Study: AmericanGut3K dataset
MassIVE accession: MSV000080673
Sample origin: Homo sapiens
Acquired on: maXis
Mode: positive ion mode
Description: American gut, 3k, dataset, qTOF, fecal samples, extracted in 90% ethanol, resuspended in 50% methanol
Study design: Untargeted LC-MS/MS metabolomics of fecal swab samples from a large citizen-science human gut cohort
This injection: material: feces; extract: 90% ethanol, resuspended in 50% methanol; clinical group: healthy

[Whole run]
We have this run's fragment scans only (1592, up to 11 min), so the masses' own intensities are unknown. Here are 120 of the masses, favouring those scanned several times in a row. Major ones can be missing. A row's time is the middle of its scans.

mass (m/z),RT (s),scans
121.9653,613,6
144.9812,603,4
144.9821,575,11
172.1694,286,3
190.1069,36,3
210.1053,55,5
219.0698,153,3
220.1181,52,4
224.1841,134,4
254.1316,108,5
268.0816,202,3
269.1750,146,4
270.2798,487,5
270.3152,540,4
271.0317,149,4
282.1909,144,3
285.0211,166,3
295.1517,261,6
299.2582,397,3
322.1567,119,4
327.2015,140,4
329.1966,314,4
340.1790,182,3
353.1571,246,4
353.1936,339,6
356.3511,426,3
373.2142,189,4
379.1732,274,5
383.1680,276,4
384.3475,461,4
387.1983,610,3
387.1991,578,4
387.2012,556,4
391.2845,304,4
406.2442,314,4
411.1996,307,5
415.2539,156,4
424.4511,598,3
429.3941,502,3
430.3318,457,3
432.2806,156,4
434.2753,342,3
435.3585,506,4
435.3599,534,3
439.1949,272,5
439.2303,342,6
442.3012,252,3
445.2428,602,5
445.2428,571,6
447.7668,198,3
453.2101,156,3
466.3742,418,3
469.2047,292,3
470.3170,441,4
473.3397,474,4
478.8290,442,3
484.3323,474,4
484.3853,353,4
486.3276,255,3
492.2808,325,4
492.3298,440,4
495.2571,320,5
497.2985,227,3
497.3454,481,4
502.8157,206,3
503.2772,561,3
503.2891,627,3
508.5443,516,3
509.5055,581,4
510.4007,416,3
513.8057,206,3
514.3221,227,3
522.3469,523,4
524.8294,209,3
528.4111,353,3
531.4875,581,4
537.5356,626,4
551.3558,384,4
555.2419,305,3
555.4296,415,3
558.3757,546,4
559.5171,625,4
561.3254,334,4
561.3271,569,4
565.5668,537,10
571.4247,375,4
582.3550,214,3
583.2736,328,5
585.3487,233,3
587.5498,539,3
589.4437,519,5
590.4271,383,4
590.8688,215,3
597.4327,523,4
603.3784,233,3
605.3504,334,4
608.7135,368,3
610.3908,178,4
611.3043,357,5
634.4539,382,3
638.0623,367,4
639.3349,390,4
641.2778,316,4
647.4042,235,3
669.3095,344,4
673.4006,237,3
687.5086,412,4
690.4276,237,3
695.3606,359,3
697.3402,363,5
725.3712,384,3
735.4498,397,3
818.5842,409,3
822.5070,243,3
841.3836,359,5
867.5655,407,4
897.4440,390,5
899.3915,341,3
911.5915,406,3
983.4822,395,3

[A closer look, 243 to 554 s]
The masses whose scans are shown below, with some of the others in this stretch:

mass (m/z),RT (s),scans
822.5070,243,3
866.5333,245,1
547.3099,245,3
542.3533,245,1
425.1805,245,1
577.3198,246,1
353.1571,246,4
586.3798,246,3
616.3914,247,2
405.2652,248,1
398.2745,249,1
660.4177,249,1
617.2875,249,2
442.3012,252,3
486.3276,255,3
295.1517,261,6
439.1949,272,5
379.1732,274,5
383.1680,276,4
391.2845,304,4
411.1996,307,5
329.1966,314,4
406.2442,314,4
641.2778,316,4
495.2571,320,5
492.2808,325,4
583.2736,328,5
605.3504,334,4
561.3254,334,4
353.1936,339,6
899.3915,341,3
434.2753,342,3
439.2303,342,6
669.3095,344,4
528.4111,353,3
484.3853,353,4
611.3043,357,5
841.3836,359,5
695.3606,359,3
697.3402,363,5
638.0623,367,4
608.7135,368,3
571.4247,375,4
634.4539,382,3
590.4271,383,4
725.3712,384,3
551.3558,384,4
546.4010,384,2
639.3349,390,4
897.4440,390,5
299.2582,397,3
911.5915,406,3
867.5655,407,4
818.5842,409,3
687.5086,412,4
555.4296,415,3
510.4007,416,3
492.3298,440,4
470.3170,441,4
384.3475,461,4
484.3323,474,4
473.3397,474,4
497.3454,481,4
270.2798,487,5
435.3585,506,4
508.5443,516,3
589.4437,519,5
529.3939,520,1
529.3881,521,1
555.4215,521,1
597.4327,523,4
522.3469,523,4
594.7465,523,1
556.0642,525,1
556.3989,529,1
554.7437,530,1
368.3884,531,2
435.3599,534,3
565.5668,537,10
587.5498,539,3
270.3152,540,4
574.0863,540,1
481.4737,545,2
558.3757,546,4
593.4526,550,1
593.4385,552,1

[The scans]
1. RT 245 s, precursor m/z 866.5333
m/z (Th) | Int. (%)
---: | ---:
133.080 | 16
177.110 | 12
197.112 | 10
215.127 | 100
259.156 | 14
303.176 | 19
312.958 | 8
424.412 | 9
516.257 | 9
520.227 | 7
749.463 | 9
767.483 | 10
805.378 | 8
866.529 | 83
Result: Ion C39H80NO19+, likely [M+NH4]+ of C39H76O19; structure open. A better scan would help confirm this.
Peak formulas, by exact mass:
215.127 = C11H19O4+
259.156 = C16H21NO2+•
424.412 = C27H54NO2+
749.463 = C38H69O14+
866.529 = C39H80NO19+ (precursor)
Chance of each structure for C39H76O19 [M+NH4]+:
O=C(O)CCCCCCCC(=O)OCCOCCOCCOCCOCCOCCOCCOCCOCCOCCOCCOCCOCCOCCOCCO (in silico): 17%
other: 83%

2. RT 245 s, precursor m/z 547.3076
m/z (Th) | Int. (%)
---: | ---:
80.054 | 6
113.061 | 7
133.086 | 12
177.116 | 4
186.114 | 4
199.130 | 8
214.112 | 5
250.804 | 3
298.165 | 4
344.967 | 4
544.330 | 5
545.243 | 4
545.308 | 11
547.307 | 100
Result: Tentative composition C27H47O11+. A better scan would help confirm this.

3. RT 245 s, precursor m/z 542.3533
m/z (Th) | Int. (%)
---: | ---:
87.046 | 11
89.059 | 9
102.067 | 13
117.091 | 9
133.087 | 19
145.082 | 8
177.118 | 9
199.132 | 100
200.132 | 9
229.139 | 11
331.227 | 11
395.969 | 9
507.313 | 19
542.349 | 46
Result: Tentative composition C25H52NO11+. A better scan would help confirm this.
Peak formulas, by exact mass:
89.059 = C4H9O2+
117.091 = C6H13O2+
133.087 = C6H13O3+
199.132 = C11H19O3+
507.313 = C25H47O10+
542.349 = C25H52NO11+ (precursor)

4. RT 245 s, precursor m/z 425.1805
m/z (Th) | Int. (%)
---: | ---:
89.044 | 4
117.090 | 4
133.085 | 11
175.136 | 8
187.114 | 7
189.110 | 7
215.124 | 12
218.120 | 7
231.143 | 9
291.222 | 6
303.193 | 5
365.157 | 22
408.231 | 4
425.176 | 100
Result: Precursor loses C2H4O2 to 365.157.

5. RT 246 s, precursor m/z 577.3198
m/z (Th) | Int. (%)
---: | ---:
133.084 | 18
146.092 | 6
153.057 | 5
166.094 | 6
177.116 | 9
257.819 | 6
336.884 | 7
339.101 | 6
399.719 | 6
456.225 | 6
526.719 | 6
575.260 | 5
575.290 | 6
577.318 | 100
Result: Tentative composition C28H49O12+. A better scan would help confirm this.

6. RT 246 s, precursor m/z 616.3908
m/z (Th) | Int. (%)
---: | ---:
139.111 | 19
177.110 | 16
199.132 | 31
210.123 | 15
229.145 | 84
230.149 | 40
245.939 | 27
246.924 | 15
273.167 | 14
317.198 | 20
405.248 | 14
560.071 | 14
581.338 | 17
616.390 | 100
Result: Tentative composition C28H58NO13+. A better scan would help confirm this.

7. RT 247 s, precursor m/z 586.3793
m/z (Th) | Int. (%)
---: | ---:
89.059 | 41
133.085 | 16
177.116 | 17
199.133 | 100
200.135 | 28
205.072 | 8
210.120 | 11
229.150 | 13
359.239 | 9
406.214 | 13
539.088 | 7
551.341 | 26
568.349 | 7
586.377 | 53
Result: Ion C27H56NO12+, likely [M+NH4]+ of C27H52O12; structure open. A better scan would help confirm this.
Peak formulas, by exact mass:
89.059 = C4H9O2+
133.085 = C6H13O3+
199.133 = C11H19O3+
551.341 = C27H51O11+
586.377 = C27H56NO12+ (precursor)

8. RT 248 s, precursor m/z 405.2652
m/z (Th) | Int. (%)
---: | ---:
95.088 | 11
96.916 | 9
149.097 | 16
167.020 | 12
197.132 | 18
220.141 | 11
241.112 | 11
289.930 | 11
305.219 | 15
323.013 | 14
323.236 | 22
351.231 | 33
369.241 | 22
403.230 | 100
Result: Ion formula C24H37O5+; adduct and structure open. A better scan would help confirm this. Some main peaks are unassigned, so the spectrum may be mixed.

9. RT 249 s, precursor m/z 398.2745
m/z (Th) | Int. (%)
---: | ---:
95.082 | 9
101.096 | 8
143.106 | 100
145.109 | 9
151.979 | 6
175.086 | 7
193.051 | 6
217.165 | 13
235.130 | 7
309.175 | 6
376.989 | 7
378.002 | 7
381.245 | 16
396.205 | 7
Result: Tentative composition C18H40NO8+. A better scan would help confirm this.
Peak formulas, by exact mass:
101.096 = C6H13O+
143.106 = C8H15O2+

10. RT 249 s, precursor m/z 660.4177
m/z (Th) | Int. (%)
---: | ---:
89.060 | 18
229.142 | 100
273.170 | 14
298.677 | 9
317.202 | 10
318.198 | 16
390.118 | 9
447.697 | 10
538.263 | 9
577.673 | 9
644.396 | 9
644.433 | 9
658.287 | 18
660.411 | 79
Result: Tentative composition C30H62NO14+. A better scan would help confirm this.
Peak formulas, by exact mass:
89.060 = C4H9O2+
229.142 = C12H21O4+
273.170 = C14H25O5+
318.198 = C23H26O+•
660.411 = C30H62NO14+ (precursor)

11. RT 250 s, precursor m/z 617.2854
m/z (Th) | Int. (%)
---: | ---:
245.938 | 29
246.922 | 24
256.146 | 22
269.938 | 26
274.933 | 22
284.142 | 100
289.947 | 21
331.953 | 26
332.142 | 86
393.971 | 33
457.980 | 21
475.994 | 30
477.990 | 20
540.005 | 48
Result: Tentative composition C36H37N6O4+. Some main peaks are unassigned, so the spectrum may be mixed.

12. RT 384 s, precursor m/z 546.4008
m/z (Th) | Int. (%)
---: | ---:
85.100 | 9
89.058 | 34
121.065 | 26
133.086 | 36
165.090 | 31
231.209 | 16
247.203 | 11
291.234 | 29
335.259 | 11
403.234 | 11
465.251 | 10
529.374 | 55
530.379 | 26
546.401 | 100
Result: Ion C29H56NO8+, likely [M+NH4]+ of C29H52O8; structure open.
Peak formulas, by exact mass:
85.100 = C6H13+
121.065 = C8H9O+
165.090 = C10H13O2+
231.209 = C17H27+
529.374 = C29H53O8+
546.401 = C29H56NO8+ (precursor)
Chance of each structure for C29H52O8 [M+NH4]+:
CCCCCCCCCc1ccc(OCCOCCOCCOCCOCCOCCOCCO)cc1: 44%
CCCCCCC(C)(C)c1ccc(OCCOCCOCCOCCOCCOCCOCCO)cc1: 16%
other: 40%

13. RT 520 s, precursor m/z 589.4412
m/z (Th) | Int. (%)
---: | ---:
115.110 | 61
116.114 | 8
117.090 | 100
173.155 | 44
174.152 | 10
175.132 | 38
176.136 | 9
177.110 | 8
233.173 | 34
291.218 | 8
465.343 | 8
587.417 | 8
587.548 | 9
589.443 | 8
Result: No annotation.

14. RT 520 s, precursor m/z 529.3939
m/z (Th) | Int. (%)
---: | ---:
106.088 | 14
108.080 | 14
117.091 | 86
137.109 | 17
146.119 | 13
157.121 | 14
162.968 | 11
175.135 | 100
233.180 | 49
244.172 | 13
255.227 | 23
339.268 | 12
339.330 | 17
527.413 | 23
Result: Fragments with one fitting formula: 117.091 C6H13O2+.

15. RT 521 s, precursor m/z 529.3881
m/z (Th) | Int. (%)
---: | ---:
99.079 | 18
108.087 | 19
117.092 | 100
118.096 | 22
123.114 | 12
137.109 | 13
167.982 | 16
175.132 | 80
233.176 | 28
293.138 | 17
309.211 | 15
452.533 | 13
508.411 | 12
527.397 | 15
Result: Tentative composition C33H53O5+.
Peak formulas, by exact mass:
117.092 = C6H13O2+
175.132 = C9H19O3+
233.176 = C12H25O4+
293.138 = C16H21O5+

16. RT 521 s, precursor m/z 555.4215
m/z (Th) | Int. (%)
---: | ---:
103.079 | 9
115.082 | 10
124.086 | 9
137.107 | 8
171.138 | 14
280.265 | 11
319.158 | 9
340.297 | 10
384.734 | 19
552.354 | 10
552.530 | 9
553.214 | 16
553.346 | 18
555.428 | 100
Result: Fragments with one fitting formula: 171.138 C10H19O2+, 137.107 C8H13N2+, 124.086 C6H10N3+.

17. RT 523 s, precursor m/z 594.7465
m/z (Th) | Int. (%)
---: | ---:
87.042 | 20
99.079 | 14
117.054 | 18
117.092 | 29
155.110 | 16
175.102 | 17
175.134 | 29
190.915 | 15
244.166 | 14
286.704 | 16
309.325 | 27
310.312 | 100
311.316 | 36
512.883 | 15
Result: Fragments with one fitting formula: 117.054 C5H9O3+.

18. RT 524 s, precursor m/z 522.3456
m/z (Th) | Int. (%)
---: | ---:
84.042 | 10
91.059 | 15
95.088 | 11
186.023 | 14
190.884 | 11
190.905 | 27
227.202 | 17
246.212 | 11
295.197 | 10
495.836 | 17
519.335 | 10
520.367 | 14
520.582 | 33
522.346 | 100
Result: No annotation.

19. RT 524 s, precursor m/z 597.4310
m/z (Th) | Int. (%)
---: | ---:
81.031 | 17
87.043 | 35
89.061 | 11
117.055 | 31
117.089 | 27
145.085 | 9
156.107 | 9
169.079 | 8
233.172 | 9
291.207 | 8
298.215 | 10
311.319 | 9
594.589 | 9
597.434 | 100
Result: Tentative composition C32H62NaO8+. Another ion of the same compound would help confirm this.

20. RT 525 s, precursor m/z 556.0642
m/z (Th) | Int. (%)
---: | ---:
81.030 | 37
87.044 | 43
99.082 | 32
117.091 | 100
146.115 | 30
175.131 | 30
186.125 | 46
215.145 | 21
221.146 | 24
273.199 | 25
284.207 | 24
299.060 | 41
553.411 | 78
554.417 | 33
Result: Fragments with one fitting formula: 87.044 C4H7O2+.

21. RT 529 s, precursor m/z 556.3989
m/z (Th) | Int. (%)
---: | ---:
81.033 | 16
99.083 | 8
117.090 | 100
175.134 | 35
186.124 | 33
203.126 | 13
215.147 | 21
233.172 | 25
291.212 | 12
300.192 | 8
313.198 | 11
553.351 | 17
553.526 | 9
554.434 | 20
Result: Tentative composition C34H54NO5+. A better scan would help confirm this.
Peak formulas, by exact mass:
81.033 = C5H5O+
117.090 = C6H13O2+
175.134 = C12H17N+•

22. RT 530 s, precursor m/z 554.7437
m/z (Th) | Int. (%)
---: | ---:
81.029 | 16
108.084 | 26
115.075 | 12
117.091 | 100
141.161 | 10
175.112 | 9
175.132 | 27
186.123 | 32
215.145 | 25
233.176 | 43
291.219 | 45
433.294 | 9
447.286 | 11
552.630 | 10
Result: Fragments with one fitting formula: 117.091 C6H13O2+.

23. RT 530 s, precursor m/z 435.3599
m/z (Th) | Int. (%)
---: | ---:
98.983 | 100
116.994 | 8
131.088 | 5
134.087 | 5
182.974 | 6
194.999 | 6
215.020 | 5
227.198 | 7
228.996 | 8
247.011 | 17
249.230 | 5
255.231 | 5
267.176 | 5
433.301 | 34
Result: [M+H]+ of C24H51O4P; best candidate, uncertain: Tris(2-ethylhexyl)phosphate, CCCCC(CC)COP(=O)(OCC(CC)CCCC)OCC(CC)CCCC.
Peak formulas, by exact mass:
98.983 = H4O4P+
Chance of each structure for C24H51O4P [M+H]+:
Tris(2-ethylhexyl)phosphate, CCCCC(CC)COP(=O)(OCC(CC)CCCC)OCC(CC)CCCC: 62%
dodecyl dihexyl phosphate, CCCCCCCCCCCCOP(=O)(OCCCCCC)OCCCCCC: 8%
trioctyl phosphate, CCCCCCCCOP(=O)(OCCCCCCCC)OCCCCCCCC: 6%
didodecyl hydrogen phosphate, CCCCCCCCCCCCOP(=O)(O)OCCCCCCCCCCCC: 3%
other: 21%

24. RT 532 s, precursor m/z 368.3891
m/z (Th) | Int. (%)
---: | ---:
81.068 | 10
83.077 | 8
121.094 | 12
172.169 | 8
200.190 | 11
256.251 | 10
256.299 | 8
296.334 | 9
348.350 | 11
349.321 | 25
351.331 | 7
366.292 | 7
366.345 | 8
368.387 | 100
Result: Ion formula C24H50NO+; adduct and structure open. A better scan would help confirm this.

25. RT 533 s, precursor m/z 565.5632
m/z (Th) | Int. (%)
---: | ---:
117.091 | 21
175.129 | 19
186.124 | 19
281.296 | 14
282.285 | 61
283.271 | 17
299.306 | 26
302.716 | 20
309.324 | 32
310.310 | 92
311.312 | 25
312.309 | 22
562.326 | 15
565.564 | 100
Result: Tentative composition C36H73N2O2+. A better scan would help confirm this.

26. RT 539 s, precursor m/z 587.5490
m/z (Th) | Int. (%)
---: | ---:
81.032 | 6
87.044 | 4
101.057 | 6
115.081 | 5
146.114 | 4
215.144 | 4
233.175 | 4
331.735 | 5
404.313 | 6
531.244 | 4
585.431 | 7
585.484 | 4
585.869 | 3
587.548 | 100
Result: Tentative composition C36H72N2NaO2+. Another ion of the same compound would help confirm this.

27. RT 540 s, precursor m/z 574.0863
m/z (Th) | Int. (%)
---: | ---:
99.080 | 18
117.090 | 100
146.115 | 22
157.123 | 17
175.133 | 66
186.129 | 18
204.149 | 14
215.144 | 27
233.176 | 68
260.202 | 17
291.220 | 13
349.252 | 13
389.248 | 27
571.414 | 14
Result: Not annotated.

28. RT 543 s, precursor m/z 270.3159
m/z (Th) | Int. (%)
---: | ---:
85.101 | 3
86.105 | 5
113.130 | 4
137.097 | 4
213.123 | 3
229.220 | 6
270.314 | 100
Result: Ion formula C18H40N+; adduct and structure open.

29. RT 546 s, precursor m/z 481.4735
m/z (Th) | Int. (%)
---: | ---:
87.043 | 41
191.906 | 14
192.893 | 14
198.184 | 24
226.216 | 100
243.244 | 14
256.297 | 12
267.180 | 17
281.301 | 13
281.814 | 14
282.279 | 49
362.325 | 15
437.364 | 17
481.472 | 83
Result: Ion formula C30H61N2O2+; adduct and structure open. A better scan would help confirm this.

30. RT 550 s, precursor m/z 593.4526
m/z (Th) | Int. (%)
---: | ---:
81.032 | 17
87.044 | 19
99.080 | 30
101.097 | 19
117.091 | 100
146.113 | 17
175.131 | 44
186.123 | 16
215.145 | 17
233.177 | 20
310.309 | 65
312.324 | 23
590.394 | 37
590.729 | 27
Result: Ion formula C34H66KO5+; adduct and structure open. Another ion of the same compound would help confirm this.

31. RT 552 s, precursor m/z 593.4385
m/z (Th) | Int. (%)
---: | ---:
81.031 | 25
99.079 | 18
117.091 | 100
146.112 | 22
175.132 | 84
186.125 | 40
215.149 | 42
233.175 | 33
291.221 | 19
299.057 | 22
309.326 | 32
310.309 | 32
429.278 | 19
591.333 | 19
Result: Tentatively the lipid HexCer 24:1;O3 (C30H57NO9, [M+NH4]+). A better scan would help confirm this.
Peak formulas, by exact mass:
117.091 = C6H13O2+
175.132 = C9H19O3+
233.175 = C12H25O4+
309.326 = C20H41N2+
310.309 = C20H40NO+
429.278 = C18H41N2O9+

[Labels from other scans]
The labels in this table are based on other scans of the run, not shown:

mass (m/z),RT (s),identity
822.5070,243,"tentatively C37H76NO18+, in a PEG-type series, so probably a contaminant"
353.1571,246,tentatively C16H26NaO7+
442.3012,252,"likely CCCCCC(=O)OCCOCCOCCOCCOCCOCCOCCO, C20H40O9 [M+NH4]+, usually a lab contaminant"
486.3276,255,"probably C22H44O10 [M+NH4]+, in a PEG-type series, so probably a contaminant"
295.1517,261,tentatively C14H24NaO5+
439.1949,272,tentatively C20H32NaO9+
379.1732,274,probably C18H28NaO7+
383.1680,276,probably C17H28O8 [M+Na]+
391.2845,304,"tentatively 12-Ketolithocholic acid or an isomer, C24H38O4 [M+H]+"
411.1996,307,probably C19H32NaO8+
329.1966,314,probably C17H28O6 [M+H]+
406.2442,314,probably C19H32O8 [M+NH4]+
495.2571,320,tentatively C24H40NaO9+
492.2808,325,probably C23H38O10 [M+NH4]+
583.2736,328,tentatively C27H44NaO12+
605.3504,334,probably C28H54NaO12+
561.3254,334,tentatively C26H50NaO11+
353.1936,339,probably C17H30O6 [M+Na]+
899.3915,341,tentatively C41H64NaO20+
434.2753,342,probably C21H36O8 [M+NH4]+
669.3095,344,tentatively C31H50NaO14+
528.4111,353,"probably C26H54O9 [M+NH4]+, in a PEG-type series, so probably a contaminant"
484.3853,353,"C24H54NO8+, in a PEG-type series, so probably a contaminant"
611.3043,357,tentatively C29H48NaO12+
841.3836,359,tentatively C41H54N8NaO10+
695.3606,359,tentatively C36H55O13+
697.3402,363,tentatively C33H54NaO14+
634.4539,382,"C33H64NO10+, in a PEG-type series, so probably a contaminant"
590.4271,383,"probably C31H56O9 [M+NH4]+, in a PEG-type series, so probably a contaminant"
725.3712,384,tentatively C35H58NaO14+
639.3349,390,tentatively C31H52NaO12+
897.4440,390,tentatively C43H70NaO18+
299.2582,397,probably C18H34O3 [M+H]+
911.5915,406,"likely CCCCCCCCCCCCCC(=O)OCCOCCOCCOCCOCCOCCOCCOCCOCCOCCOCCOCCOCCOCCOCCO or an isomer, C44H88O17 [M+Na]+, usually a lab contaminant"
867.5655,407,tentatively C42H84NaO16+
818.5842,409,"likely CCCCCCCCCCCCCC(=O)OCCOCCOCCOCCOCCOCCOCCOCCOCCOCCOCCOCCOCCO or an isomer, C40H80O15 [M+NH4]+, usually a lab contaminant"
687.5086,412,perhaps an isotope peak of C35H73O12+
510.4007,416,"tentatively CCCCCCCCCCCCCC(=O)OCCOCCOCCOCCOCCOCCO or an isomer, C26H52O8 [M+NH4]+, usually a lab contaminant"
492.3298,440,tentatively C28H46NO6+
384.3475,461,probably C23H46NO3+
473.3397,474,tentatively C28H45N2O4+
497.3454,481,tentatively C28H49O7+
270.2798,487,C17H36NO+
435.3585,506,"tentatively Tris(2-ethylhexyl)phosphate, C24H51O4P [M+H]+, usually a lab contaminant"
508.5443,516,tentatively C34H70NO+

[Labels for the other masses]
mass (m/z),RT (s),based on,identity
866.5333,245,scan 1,"probably C39H76O19 [M+NH4]+, in a PEG-type series, so probably a contaminant"
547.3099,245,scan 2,tentatively C27H47O11+
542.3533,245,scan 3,tentatively C25H52NO11+
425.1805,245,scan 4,no label
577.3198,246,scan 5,tentatively C28H49O12+
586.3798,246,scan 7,probably C27H52O12 [M+NH4]+
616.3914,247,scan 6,tentatively C28H58NO13+
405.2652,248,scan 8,probably C24H37O5+ (the spectrum may be mixed)
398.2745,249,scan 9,"tentatively C18H40NO8+, in a PEG-type series, so probably a contaminant"
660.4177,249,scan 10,tentatively C30H62NO14+
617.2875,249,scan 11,tentatively C36H37N6O4+ (the spectrum may be mixed)
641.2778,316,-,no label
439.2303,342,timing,probably [M+Na]+ of the molecule that gives 434.2753 (C21H36O8)
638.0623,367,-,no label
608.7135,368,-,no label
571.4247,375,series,"likely an ethoxylated polymer, in a series with steps of C2H4O"
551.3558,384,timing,"probably [M+Na]+ of the molecule that gives 546.4010 (C29H52O8), in a PEG-type series, so probably a contaminant"
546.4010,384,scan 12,"probably C29H52O8 [M+NH4]+, in a PEG-type series, so probably a contaminant"
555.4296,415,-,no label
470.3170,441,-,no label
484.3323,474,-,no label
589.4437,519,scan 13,no label
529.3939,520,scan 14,no label
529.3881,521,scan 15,tentatively C33H53O5+
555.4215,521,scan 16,no label
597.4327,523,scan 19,tentatively C32H62NaO8+
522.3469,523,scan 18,no label
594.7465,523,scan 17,no label
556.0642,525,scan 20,no label
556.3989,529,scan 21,tentatively C34H54NO5+
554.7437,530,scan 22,no label
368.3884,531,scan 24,probably C24H50NO+
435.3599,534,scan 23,"tentatively Tris(2-ethylhexyl)phosphate, C24H51O4P [M+H]+, usually a lab contaminant"
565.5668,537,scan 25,tentatively C36H73N2O2+
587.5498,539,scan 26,tentatively C36H72N2NaO2+
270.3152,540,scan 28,probably C18H40N+
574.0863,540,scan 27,no label
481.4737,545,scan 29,probably C30H61N2O2+
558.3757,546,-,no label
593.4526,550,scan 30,probably C34H66KO5+
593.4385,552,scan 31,"tentatively HexCer 24:1;O3, C30H57NO9 [M+NH4]+"

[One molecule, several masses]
- At 342 s, 2 masses probably come from one molecule, C21H36O8: 434.2753 [M+NH4]+ and 439.2303 [M+Na]+.
- At 384 s, 2 masses probably come from one molecule, C29H52O8, in a PEG-type series, so probably a contaminant: 546.4010 [M+NH4]+ and 551.3558 [M+Na]+.